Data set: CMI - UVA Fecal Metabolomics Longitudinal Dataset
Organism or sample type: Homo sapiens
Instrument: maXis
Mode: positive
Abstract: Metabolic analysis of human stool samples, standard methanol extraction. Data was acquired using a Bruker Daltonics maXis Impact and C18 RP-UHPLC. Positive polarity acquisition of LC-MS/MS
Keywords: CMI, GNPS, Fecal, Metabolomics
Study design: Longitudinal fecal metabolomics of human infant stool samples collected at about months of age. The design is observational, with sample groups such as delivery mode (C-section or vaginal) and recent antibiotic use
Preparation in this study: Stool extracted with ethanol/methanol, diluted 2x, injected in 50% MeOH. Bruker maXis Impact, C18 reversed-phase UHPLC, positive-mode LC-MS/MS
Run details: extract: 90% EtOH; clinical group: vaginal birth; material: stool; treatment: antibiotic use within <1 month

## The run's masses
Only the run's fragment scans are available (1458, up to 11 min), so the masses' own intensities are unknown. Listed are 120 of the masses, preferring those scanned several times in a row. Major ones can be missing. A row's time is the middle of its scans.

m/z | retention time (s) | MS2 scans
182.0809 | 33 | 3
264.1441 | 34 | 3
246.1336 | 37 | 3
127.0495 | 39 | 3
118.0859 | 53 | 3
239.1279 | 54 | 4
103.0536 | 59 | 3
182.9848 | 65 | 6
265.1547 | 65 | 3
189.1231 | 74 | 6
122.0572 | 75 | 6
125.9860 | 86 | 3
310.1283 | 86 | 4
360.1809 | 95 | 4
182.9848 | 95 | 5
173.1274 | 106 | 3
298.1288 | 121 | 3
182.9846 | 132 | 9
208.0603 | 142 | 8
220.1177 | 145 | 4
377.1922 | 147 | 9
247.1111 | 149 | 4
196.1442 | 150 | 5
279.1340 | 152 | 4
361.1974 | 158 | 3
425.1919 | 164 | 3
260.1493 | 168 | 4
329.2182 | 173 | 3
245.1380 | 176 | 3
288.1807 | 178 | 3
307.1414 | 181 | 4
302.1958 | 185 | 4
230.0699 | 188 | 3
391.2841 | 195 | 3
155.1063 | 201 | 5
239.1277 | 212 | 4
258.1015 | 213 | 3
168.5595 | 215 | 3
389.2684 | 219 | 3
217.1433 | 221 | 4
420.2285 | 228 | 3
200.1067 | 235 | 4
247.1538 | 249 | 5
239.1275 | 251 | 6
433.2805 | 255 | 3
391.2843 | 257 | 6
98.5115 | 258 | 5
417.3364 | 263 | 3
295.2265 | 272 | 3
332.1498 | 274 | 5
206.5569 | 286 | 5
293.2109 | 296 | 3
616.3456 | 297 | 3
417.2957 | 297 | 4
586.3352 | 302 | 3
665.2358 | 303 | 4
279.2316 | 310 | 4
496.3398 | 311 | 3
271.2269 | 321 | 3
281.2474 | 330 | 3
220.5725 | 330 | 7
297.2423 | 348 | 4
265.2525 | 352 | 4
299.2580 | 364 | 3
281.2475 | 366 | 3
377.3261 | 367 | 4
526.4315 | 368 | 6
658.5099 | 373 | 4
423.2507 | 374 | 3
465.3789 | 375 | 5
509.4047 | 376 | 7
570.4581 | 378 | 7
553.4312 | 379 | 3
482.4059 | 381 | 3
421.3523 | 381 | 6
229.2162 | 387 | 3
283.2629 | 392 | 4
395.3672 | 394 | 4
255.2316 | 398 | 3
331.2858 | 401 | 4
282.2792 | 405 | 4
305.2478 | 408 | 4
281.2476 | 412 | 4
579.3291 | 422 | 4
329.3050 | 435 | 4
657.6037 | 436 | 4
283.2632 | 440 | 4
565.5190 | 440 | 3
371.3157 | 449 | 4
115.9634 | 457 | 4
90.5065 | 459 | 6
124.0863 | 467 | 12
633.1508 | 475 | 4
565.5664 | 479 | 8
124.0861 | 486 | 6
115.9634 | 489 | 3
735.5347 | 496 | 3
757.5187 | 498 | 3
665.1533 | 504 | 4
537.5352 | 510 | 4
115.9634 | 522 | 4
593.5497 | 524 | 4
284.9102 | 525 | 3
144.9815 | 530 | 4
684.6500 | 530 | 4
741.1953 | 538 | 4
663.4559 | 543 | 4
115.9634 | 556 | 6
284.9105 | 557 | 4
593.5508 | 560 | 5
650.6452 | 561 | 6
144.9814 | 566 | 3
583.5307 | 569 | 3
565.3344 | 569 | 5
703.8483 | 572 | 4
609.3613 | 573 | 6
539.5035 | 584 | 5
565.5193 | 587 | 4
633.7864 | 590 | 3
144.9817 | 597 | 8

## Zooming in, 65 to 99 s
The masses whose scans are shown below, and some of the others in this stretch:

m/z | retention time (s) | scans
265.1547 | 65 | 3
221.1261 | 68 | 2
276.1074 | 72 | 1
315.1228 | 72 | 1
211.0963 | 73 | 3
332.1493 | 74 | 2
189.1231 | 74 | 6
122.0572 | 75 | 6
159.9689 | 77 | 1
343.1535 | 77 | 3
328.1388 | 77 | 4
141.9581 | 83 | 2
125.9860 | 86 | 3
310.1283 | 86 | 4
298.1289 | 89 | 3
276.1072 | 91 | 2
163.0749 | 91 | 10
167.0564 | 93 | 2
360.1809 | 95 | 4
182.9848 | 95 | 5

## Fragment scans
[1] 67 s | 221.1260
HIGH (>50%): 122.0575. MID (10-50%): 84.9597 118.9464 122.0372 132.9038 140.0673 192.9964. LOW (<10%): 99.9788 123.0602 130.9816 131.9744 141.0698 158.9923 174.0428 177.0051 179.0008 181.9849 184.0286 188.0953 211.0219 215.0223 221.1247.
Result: Ion formula C10H18N2NaO2+; adduct and structure open. Another ion of the same compound would help confirm this.
Annotated peaks: 221.1247 = C10H18N2NaO2+ (precursor); 140.0673 = C5H11NNaO2+; 122.0575 = C5H9NNaO+

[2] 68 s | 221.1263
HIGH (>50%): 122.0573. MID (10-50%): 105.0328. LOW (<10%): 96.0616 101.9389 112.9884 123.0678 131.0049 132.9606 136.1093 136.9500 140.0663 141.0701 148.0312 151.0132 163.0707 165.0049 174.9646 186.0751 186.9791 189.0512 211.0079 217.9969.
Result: Tentative composition C10H18N2NaO2+. Another ion of the same compound would help confirm this.
Annotated peaks: 136.1093 = C7H15NNa+; 122.0573 = C5H9NNaO+; 105.0328 = C7H5O+

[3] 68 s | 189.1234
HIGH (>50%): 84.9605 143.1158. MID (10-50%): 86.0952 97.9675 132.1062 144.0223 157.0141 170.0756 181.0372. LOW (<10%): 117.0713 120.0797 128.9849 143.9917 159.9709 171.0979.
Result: Ion C8H17N2O3+, likely [M+H]+ of C8H16N2O3; structure open. Much of the strong signal is not assigned to this ion.

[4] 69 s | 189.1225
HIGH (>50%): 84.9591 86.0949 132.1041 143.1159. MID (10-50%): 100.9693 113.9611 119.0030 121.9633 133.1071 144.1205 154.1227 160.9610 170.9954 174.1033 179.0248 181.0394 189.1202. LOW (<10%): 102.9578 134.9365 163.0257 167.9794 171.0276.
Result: Ion formula C8H17N2O3+; adduct and structure open. This scan alone may not settle the call. Much of the strong signal is not assigned to this ion.

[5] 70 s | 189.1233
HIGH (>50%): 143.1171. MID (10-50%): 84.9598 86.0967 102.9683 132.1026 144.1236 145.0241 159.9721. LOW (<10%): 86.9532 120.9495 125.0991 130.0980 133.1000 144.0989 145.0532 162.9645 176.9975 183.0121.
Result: Tentatively Gly-Leu, CC(C)CC(NC(=O)CN)C(=O)O or a related isomer (C8H16N2O3, [M+H]+).

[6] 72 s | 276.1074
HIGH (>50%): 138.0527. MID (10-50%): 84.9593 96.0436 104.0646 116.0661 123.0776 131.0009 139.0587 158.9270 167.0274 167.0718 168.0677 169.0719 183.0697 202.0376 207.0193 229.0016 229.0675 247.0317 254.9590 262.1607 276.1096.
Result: Losses from the precursor: C6H12O6 to 96.0436. Low-mass fragments fit 96.0436 C5H6NO+.

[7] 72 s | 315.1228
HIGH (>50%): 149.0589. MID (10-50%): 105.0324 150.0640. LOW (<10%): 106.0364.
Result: [M+H]+ of C18H18O5, probably Diethylene glycol dibenzoate, O=C(OCCOCCOC(=O)c1ccccc1)c1ccccc1.
Candidates for C18H18O5 [M+H]+, with the chance of each: 84% Diethylene glycol dibenzoate, O=C(OCCOCCOC(=O)c1ccccc1)c1ccccc1; 16% none of these
Annotated peaks: 149.0589 = C9H9O2+ (*CCOC(=O)c1ccccc1); 105.0324 = C7H5O+ benzoyl

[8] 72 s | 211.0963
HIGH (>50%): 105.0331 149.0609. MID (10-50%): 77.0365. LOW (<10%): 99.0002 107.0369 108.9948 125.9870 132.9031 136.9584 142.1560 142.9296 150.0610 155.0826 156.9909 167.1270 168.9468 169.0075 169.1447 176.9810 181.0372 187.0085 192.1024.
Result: Ion C11H15O4+, likely [M+H]+ of C11H14O4; structure open.

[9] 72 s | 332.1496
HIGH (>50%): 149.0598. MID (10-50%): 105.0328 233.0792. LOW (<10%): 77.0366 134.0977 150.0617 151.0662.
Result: C18H18O5, seen as [M+NH4]+; assigned to Diethylene glycol dibenzoate, O=C(OCCOCCOC(=O)c1ccccc1)c1ccccc1. Likely class: Benzene and substituted derivatives. This scan alone may not settle the call.
Candidates for C18H18O5 [M+NH4]+, with the chance of each: 91% Diethylene glycol dibenzoate, O=C(OCCOCCOC(=O)c1ccccc1)c1ccccc1; 9% none of these
Annotated peaks: 233.0792 = C13H13O4+; 149.0598 = C9H9O2+ (*CCOC(=O)c1ccccc1); 105.0328 = C7H5O+ benzoyl

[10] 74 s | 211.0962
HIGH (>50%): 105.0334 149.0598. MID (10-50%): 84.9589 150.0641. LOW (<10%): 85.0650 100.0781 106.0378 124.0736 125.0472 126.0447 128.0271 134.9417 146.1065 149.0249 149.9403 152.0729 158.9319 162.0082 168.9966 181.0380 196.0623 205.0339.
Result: [M+H]+ of C11H14O4, probably 2-(2-Hydroxyethoxy)ethyl benzoate, O=C(OCCOCCO)c1ccccc1. Likely class: Benzene and substituted derivatives. This scan alone may not settle the call.
Candidates for C11H14O4 [M+H]+, with the chance of each: 77% 2-(2-Hydroxyethoxy)ethyl benzoate, O=C(OCCOCCO)c1ccccc1; 23% none of these
Annotated peaks: 149.0598 = C9H9O2+ (*CCOC(=O)c1ccccc1); 105.0334 = C7H5O+ benzoyl

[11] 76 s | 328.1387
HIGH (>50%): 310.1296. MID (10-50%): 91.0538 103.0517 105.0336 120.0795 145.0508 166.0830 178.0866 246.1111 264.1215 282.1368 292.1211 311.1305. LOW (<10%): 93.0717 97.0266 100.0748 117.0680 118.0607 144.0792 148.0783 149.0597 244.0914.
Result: Ion C15H22NO7+, likely [M+H]+ of C15H21NO7; structure open.

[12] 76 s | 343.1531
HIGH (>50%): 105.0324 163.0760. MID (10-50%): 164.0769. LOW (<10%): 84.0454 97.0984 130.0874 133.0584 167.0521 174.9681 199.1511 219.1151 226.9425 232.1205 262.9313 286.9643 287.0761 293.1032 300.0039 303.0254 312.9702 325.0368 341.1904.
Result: Tentative composition C20H23O5+.

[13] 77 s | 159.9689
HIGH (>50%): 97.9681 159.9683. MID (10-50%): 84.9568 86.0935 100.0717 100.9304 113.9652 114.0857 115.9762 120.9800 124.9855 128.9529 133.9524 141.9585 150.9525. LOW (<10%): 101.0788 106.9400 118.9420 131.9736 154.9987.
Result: Reads as inorganic or metal-containing ion.

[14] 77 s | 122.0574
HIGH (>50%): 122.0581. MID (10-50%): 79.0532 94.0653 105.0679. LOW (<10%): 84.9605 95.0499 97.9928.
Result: Tentative composition C5H9NNaO+. Another ion of the same compound would help confirm this.

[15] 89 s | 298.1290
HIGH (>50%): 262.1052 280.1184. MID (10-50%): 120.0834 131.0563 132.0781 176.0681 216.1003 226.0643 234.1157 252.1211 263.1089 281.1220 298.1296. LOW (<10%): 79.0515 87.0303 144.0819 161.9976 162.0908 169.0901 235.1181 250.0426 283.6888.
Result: Ion formula C14H20NO6+; adduct and structure open. This scan alone may not settle the call.

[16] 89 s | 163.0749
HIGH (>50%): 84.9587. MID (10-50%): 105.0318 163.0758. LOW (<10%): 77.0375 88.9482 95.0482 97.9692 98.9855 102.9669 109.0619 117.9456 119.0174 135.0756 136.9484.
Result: Ion formula C10H11O2+; adduct and structure open. Much of the strong signal is not assigned to this ion.

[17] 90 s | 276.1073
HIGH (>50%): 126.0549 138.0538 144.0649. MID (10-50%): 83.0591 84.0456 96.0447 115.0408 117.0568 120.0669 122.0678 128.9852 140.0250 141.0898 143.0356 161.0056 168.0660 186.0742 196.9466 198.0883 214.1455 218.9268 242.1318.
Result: Losses from the precursor: C5H8O4 to 144.0649, C6H12O6 to 96.0447. Low-mass fragments fit 144.0649 C6H10NO3+.

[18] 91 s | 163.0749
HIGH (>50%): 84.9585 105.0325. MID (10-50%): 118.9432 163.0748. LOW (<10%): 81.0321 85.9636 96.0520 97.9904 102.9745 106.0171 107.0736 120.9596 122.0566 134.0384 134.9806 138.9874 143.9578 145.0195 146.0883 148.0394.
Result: Ion formula C10H11O2+; adduct and structure open.

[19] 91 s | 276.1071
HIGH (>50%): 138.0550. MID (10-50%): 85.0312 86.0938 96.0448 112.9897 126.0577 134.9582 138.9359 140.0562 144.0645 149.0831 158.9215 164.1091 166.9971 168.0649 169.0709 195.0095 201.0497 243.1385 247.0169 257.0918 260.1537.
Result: [M+H-H2O]+ of C11H19NO8; best candidate, uncertain: N-Acetylmuramic Acid, CC(=O)NC1C(O)OC(CO)C(O)C1OC(C)C(=O)O. Much of the strong signal is not assigned to this ion.

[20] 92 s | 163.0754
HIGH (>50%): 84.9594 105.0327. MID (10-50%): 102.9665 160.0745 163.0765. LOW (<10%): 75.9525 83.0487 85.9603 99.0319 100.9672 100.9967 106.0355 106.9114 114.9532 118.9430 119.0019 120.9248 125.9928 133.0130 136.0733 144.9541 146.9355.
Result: Ion formula C10H11O2+; adduct and structure open.

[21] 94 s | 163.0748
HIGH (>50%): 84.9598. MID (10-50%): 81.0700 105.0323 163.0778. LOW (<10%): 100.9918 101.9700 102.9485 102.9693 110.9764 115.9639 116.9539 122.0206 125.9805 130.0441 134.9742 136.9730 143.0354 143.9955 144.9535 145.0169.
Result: Ion formula C10H11O2+; adduct and structure open.

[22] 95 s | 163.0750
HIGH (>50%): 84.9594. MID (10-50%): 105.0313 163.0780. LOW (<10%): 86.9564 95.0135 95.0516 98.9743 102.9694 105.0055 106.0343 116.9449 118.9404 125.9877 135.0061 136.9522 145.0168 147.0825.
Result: Tentative composition C10H11O2+. This scan alone may not settle the call. Much of the strong signal is not assigned to this ion.

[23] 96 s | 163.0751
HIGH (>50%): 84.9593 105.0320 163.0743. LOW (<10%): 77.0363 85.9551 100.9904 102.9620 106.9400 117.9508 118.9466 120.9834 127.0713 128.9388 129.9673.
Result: Tentative composition C10H11O2+. This scan alone may not settle the call.

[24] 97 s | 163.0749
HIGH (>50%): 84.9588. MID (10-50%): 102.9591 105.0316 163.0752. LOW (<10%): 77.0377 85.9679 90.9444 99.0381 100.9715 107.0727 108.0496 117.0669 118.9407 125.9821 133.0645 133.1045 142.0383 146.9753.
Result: Ion formula C10H11O2+; adduct and structure open. Much of the strong signal is not assigned to this ion.

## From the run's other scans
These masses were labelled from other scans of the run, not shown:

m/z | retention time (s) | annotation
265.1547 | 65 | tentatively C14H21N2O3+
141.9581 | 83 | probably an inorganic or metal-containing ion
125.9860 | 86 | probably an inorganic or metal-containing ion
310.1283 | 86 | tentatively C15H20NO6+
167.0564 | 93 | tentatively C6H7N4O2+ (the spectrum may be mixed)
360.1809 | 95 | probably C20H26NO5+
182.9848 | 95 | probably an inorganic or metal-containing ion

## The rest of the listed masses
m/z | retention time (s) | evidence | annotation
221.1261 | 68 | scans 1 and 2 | probably C10H18N2NaO2+
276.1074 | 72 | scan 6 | not assigned
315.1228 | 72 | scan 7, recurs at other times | likely Diethylene glycol dibenzoate, C18H18O5 [M+H]+, usually a lab contaminant (perhaps background, or a peak's tail)
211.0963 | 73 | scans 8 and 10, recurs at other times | likely 2-(2-Hydroxyethoxy)ethyl benzoate, C11H14O4 [M+H]+, usually a lab contaminant (perhaps background, or a peak's tail)
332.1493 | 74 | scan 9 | likely Diethylene glycol dibenzoate, C18H18O5 [M+NH4]+, usually a lab contaminant
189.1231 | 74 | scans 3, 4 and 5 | tentatively Gly-Leu or an isomer, C8H16N2O3 [M+H]+
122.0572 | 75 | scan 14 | tentatively C5H9NNaO+
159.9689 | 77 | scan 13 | probably an inorganic or metal-containing ion
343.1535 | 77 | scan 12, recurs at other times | tentatively C20H23O5+ (perhaps background, or a peak's tail)
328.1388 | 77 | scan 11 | probably C15H21NO7 [M+H]+
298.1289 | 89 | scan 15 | probably C14H20NO6+
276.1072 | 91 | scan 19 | tentatively N-Acetylmuramic Acid, C11H19NO8 [M+H-H2O]+ (the spectrum may be mixed)
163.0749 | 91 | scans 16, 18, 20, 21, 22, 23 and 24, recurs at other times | probably C10H11O2+ (the spectrum may be mixed) (perhaps background, or a peak's tail)